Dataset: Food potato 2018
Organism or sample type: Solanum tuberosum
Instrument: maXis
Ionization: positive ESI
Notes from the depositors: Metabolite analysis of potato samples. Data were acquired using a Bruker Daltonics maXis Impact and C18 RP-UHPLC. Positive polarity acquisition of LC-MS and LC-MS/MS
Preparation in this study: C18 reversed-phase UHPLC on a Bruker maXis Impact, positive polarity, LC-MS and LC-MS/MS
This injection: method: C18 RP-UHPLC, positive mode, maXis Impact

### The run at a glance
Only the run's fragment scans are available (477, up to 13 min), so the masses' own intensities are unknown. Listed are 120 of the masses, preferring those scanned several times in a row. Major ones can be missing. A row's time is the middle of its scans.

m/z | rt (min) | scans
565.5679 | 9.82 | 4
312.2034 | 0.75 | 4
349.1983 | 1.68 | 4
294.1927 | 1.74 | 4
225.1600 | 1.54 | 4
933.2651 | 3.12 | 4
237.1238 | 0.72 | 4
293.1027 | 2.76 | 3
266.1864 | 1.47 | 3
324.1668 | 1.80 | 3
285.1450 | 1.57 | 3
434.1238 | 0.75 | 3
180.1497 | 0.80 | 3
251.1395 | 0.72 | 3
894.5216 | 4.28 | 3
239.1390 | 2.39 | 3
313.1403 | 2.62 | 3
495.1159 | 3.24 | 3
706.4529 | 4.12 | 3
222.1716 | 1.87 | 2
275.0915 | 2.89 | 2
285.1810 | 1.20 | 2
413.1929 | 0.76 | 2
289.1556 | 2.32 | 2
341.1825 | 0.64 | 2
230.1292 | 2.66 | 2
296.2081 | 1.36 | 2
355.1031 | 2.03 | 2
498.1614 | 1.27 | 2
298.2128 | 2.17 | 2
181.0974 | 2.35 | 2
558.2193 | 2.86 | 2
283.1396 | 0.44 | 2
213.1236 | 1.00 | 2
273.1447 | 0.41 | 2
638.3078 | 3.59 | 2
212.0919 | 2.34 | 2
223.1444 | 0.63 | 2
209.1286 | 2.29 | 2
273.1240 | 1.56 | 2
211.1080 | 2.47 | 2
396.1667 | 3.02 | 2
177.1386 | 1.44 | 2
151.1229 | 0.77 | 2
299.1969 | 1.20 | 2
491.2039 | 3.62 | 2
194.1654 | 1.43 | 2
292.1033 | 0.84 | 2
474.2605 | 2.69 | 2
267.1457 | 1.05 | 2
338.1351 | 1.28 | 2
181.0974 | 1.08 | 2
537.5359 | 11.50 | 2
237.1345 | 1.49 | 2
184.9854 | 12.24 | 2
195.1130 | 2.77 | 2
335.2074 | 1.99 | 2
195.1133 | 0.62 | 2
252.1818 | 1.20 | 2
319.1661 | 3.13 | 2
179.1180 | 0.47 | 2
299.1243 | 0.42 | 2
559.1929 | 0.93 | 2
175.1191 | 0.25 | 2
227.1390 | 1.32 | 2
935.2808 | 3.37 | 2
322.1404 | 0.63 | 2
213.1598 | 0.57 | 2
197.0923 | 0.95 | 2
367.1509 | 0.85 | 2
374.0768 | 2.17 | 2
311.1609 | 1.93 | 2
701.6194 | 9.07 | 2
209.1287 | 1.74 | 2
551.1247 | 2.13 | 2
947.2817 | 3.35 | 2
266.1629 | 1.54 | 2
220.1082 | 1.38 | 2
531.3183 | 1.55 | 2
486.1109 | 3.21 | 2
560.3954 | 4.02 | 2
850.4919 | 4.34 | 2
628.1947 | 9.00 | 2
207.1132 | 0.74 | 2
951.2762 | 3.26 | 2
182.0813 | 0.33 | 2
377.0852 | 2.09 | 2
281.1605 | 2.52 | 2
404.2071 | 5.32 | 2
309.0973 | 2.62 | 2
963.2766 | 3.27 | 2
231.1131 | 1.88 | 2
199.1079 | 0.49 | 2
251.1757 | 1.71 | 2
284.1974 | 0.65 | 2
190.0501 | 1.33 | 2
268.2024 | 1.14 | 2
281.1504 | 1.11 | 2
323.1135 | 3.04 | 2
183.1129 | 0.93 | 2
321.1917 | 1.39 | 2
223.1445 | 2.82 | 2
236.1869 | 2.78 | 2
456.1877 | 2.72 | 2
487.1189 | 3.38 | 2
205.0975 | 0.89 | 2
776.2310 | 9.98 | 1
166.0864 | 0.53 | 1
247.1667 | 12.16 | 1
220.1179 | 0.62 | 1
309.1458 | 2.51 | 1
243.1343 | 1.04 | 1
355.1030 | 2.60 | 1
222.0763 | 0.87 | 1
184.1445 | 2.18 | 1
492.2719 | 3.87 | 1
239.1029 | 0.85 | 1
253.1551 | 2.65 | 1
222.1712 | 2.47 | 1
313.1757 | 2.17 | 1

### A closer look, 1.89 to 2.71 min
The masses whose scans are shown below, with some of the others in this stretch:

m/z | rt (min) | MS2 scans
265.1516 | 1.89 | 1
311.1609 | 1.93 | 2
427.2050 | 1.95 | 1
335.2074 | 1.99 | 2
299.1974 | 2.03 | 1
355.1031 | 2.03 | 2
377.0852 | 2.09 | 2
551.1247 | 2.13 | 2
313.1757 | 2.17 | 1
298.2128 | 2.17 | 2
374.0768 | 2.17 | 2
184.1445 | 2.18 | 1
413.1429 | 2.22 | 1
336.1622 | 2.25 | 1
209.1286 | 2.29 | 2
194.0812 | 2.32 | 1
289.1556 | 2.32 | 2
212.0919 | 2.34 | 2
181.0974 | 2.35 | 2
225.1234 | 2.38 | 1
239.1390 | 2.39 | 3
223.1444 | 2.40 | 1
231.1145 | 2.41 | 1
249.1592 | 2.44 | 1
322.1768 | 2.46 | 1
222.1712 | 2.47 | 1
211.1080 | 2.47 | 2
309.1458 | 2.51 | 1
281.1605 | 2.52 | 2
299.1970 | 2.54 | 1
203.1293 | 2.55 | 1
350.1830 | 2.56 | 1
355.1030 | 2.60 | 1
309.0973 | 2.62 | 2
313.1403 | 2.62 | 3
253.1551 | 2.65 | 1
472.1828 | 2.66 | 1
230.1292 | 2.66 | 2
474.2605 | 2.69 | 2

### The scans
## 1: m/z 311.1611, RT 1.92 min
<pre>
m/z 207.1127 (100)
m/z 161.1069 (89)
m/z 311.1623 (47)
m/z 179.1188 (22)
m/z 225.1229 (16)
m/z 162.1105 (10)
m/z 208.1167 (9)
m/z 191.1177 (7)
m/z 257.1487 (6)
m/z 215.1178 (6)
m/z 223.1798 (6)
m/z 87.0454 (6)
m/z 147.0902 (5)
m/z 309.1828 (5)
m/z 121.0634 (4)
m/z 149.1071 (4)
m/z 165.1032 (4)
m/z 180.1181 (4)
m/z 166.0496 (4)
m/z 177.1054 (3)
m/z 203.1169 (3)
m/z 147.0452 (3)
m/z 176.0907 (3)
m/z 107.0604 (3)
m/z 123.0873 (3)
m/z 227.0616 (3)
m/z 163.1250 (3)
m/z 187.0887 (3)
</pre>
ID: Neutral losses: C5H8O4 to 179.1188. Low-mass fragments fit 161.1069 C10H13N2+. Formula candidates: C15H23N2O5+ 0.34. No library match.

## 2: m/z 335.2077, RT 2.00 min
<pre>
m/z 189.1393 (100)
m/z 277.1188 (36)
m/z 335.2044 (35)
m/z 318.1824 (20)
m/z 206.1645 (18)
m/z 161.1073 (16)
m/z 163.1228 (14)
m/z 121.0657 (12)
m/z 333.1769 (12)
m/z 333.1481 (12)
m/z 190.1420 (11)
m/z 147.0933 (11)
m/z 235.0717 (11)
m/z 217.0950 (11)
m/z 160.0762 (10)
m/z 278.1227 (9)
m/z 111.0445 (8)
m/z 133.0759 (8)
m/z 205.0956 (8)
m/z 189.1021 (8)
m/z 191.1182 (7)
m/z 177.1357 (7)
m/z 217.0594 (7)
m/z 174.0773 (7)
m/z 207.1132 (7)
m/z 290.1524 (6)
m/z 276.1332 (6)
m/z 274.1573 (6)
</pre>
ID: Neutral losses: C5H7NO3 to 206.1645. Fragments: 318.1824 C17H24N3O3+, 206.1645 C12H20N3+, 189.1393 C12H17N2+, 161.1073 C10H13N2+. Best ion formula, uncertain: C17H27N4O3+.

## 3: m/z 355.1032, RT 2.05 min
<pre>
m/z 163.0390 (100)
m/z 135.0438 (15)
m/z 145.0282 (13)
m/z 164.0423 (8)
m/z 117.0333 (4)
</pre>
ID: Diagnostic: 163.0390 caffeoyl acylium. [M+H]+, C16H18O9, O=C(C=Cc1ccc(O)c(O)c1)OC1CC(O)(C(=O)O)CC(O)C1O, Chlorogenic Acid [level 2] Ambiguous: Cryptochlorogenic acid (O=C(C=Cc1ccc(O)c(O)c1)OC1C(O)CC(O)(C(=O)O)CC1O) fits too. (Organic oxygen compounds > Organooxygen compounds)

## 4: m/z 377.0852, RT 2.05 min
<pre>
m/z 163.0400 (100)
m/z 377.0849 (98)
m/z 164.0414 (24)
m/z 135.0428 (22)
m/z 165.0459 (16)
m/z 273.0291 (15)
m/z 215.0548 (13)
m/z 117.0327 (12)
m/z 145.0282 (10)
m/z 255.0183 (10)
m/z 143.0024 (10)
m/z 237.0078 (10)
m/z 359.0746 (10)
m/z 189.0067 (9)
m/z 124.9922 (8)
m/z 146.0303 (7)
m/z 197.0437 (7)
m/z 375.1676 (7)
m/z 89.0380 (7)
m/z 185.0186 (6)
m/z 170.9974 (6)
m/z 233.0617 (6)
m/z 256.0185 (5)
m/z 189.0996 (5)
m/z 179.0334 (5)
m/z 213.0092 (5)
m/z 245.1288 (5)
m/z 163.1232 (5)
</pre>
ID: Appears at about the same time as scan 3, and the two masses fit one molecule, C16H18O9, as [M+H]+ there and [M+Na]+ here. So this ion is probably C16H18NaO9+.

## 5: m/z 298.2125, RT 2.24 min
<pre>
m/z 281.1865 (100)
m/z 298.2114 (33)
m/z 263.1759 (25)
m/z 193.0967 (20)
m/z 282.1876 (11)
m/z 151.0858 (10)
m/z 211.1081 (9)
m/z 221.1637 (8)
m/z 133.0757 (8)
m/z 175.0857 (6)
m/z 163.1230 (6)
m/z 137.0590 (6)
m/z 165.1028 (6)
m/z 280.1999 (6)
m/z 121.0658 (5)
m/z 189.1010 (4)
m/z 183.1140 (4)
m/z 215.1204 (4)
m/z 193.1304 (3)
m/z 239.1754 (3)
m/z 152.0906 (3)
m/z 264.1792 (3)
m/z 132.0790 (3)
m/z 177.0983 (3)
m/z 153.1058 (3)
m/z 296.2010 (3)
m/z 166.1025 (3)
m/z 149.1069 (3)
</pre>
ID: Assigned product ions: 281.1865 C15H25N2O3+, 263.1759 C15H23N2O2+, 211.1081 C10H15N2O3+, 151.0858 C8H11N2O+. Composition C15H28N3O3+; not identified further.

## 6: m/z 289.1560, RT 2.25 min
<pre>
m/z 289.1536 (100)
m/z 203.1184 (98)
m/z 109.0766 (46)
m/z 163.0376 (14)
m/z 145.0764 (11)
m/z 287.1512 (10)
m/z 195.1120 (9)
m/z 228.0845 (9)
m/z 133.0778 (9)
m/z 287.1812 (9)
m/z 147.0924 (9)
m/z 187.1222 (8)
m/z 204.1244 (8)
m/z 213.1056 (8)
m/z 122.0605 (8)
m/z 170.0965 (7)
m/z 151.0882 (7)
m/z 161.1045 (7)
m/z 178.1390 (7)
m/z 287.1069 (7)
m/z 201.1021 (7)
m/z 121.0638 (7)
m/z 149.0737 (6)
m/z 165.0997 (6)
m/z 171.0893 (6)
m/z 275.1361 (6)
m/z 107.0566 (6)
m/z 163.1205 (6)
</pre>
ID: C16H21N2O3+; most likely C16H20N2O3 as [M+H]+. No structure assigned. A better scan would help confirm this.

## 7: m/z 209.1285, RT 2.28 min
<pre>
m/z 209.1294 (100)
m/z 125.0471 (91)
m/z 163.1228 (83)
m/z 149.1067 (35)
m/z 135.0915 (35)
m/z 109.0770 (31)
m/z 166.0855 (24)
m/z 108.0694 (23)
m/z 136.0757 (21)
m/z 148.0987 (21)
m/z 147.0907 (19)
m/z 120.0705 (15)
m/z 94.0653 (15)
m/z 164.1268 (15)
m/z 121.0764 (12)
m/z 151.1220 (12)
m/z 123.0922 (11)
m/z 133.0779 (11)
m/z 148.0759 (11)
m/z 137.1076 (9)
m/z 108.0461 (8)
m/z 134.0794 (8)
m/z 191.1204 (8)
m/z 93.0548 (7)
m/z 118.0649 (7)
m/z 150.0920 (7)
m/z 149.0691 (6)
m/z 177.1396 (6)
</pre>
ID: Peaks explained: 163.1228 C10H15N2+, 149.1067 C9H13N2+, 135.0915 C8H11N2+. Composition C11H17N2O2+; not identified further.

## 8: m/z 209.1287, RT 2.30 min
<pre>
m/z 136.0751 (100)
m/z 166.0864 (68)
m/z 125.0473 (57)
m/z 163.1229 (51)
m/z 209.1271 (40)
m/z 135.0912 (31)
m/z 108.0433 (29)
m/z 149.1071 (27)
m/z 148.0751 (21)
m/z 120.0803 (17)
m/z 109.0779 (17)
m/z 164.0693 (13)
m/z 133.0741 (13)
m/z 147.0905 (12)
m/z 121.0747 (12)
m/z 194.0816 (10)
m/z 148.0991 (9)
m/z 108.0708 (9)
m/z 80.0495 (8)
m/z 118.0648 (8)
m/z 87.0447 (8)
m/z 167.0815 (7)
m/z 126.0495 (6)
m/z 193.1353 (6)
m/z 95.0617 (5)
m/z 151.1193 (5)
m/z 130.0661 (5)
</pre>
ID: Fragment formulas: 166.0864 C9H12NO2+, 163.1229 C10H15N2+, 149.1071 C9H13N2+, 148.0751 C9H10NO+, 136.0751 C8H10NO+, 135.0912 C8H11N2+. Composition C11H17N2O2+; not identified further.

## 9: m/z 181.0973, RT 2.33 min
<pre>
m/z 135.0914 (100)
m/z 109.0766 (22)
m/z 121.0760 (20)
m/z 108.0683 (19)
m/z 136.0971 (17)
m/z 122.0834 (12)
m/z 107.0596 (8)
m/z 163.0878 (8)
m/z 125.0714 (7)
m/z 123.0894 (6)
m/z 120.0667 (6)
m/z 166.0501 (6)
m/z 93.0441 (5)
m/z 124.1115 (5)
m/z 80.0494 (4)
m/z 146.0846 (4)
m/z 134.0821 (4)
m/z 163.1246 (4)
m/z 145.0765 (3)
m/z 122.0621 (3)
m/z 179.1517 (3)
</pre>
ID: Assigned ions: 135.0914 C8H11N2+, 121.0760 C7H9N2+, 109.0766 C6H9N2+, 107.0596 C6H7N2+. Composition C9H13N2O2+; not identified further.

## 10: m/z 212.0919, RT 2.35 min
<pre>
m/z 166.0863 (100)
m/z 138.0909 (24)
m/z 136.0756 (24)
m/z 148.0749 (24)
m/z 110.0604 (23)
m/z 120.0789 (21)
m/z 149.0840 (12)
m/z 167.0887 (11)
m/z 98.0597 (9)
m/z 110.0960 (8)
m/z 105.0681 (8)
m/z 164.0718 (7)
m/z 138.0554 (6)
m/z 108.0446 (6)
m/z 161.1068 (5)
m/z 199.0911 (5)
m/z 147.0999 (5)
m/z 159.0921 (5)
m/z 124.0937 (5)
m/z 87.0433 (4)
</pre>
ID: Assigned product ions: 166.0863 C9H12NO2+, 138.0909 C8H12NO+. C10H14NO4+; most likely C10H13NO4 as [M+H]+. No structure assigned.
Chance of each structure for C10H13NO4 [M+H]+: 4-[2-formyl-5-(hydroxymethyl)pyrrol-1-yl]butanoic acid, O=Cc1ccc(CO)n1CCCC(=O)O, p=0.32 | 2-[2-formyl-5-(hydroxymethyl)pyrrol-1-yl]butanoic acid, CCC(C(=O)O)n1c(C=O)ccc1CO, p=0.04 | other, p=0.64

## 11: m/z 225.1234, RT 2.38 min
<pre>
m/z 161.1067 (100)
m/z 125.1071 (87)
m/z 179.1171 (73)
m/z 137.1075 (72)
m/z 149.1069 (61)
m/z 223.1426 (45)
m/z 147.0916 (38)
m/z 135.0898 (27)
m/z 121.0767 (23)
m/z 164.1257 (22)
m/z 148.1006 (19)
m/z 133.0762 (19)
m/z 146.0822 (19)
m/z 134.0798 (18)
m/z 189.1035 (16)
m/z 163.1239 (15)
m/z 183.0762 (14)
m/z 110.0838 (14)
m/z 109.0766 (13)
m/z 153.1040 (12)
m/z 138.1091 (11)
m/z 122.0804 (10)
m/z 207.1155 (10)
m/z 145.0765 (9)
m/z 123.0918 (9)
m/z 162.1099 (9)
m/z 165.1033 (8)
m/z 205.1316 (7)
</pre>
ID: Fragment formulas: 179.1171 C10H15N2O+, 161.1067 C10H13N2+, 125.1071 C7H13N2+. C11H17N2O3+; most likely C11H16N2O3 as [M+H]+. No structure assigned.

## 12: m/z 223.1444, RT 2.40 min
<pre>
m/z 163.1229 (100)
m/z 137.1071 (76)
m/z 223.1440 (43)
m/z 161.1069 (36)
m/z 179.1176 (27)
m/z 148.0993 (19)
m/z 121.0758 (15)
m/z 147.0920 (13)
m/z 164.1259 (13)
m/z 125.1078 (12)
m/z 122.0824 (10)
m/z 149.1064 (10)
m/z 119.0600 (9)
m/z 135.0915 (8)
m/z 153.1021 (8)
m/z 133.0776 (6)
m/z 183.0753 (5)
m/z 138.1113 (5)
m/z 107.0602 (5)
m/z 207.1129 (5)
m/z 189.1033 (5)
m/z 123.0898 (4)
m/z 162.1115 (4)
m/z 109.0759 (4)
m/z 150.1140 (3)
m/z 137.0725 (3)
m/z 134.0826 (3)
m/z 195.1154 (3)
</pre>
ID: Assigned product ions: 179.1176 C10H15N2O+, 163.1229 C10H15N2+, 161.1069 C10H13N2+, 147.0920 C9H11N2+, 137.1071 C8H13N2+, 121.0758 C7H9N2+. Best ion formula, uncertain: C12H19N2O2+.

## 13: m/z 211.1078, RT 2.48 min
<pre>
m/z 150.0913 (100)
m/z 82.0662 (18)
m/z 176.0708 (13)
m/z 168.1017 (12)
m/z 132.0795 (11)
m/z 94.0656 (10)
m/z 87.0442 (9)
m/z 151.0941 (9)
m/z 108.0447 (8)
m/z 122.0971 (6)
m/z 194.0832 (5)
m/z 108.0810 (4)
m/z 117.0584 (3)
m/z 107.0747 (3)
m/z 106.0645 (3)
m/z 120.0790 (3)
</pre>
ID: Peaks explained: 176.0708 C10H10NO2+, 168.1017 C9H14NO2+, 150.0913 C9H12NO+, 94.0656 C6H8N+. C10H15N2O3+; most likely C10H14N2O3 as [M+H]+. No structure assigned.

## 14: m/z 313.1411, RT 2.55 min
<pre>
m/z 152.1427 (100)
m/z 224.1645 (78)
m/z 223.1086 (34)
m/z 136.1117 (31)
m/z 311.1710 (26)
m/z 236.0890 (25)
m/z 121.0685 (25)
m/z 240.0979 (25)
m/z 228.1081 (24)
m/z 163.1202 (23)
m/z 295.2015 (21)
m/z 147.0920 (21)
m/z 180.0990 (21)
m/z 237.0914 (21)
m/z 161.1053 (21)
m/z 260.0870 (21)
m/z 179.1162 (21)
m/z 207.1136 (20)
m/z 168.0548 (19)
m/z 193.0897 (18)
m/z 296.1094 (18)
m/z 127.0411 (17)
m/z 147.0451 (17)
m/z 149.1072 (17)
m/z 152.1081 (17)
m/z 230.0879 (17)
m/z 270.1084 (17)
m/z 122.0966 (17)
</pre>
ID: Best ion formula, uncertain: C14H21N2O6+. A better scan would help confirm this.

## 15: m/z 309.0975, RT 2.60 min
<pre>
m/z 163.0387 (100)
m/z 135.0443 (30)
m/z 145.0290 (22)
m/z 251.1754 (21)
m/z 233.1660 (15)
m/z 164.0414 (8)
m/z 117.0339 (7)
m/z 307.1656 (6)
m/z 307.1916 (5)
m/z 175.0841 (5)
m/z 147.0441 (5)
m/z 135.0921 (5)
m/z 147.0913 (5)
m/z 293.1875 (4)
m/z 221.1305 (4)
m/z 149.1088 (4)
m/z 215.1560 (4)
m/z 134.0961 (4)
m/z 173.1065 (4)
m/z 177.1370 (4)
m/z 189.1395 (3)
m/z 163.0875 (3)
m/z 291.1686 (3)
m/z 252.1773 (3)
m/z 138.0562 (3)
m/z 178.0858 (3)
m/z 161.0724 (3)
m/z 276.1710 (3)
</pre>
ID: Neutral losses: C6H10O4 to 163.0387. Best ion formula, uncertain: C15H17O7+. A better scan would help confirm this.

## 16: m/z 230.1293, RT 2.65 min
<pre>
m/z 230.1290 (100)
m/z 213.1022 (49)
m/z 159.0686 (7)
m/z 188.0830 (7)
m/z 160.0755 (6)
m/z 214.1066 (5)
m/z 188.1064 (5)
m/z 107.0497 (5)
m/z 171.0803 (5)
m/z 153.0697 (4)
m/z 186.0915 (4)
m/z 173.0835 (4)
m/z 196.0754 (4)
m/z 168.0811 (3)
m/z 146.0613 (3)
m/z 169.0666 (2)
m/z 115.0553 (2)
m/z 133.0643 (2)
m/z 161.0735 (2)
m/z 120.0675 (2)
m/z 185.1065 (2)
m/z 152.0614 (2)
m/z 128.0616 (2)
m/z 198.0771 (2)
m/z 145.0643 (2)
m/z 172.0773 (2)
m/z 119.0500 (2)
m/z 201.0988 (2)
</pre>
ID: Neutral losses: NH3 to 213.1022, C3H6 to 188.0830. Composition C13H16N3O+; not identified further. A better scan would help confirm this.

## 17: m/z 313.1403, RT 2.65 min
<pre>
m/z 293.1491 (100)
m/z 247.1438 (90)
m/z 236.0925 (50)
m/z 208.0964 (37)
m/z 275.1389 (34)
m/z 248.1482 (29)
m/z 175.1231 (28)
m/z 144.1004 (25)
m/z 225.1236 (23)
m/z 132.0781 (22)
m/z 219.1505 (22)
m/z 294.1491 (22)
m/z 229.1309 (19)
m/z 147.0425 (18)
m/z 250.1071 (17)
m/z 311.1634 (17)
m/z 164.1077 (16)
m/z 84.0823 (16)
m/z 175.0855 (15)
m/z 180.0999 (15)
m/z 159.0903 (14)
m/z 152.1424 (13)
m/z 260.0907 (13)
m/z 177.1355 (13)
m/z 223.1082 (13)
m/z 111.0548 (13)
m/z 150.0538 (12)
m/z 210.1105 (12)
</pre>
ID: Best ion formula, uncertain: C14H21N2O6+. A better scan would help confirm this.

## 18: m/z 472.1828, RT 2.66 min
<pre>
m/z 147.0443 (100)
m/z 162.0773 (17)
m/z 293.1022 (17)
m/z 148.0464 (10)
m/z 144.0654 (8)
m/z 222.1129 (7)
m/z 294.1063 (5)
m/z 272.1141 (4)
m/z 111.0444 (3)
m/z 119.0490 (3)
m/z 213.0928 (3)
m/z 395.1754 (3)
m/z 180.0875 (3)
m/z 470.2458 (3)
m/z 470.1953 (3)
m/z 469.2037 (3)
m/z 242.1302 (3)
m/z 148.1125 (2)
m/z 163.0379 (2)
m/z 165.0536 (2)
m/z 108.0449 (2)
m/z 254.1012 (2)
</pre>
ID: Assigned ions: 293.1022 C15H17O6+, 272.1141 C12H18NO6+, 222.1129 C12H16NO3+, 147.0443 C9H7O2+, 144.0654 C6H10NO3+. Composition C21H30NO11+; not identified further.

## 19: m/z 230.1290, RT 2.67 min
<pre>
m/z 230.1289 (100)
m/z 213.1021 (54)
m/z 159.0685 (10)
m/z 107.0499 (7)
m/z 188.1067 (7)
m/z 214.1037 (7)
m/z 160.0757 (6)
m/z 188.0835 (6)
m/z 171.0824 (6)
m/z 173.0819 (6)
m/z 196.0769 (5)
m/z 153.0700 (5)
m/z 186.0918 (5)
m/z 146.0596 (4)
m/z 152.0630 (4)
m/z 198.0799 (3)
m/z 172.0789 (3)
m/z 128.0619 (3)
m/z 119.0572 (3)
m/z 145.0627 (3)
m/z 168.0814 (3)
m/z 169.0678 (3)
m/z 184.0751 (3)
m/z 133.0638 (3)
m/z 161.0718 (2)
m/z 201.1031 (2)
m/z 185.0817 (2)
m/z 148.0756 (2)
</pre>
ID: Neutral losses: NH3 to 213.1021. Composition C13H16N3O+; not identified further. A better scan would help confirm this.

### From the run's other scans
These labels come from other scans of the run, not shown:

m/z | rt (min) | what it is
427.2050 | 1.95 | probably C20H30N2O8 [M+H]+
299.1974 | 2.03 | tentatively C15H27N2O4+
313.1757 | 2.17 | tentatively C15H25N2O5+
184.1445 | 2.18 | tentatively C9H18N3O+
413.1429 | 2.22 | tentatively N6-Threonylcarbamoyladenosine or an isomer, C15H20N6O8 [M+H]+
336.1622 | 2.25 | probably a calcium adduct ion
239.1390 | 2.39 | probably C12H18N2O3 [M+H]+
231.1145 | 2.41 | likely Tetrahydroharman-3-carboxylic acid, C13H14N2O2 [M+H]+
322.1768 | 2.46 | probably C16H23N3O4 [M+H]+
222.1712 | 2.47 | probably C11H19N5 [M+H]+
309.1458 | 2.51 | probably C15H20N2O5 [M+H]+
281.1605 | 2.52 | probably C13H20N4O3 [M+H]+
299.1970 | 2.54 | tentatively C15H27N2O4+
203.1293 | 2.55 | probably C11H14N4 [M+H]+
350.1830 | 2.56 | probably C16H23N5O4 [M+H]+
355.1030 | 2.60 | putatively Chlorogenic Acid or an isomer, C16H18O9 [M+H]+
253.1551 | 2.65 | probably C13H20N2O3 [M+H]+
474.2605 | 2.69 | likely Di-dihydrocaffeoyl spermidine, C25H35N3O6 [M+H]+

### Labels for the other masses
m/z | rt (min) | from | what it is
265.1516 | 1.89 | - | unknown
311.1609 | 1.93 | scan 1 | unknown
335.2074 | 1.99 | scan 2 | tentatively C17H27N4O3+
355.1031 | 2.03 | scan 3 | putatively Chlorogenic Acid or an isomer, C16H18O9 [M+H]+
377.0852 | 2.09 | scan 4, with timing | probably [M+Na]+ of the molecule that gives 355.1031 (putatively Chlorogenic Acid or an isomer)
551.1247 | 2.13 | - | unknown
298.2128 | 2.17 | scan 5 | C15H28N3O3+
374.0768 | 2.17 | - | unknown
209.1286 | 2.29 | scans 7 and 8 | C11H17N2O2+
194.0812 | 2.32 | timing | probably [M+H-H2O]+ of the molecule that gives 212.0919 (C10H13NO4)
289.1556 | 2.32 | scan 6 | probably C16H20N2O3 [M+H]+
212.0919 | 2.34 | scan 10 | probably C10H13NO4 [M+H]+
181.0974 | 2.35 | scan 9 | C9H13N2O2+
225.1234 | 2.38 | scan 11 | probably C11H16N2O3 [M+H]+
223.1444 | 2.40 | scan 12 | tentatively C12H19N2O2+
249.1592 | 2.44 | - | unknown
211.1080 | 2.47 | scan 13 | probably C10H14N2O3 [M+H]+
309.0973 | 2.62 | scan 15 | tentatively C15H17O7+
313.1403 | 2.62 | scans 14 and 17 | tentatively C14H21N2O6+
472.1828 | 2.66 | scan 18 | C21H30NO11+
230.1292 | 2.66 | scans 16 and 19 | probably C13H16N3O+

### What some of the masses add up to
- At 2.03 min, 2 masses probably come from one molecule, putatively Chlorogenic Acid or an isomer (C16H18O9): 355.1031 [M+H]+ and 377.0852 [M+Na]+.
- At 2.34 min, 2 masses probably come from one molecule, C10H13NO4: 212.0919 [M+H]+ and 194.0812 [M+H-H2O]+.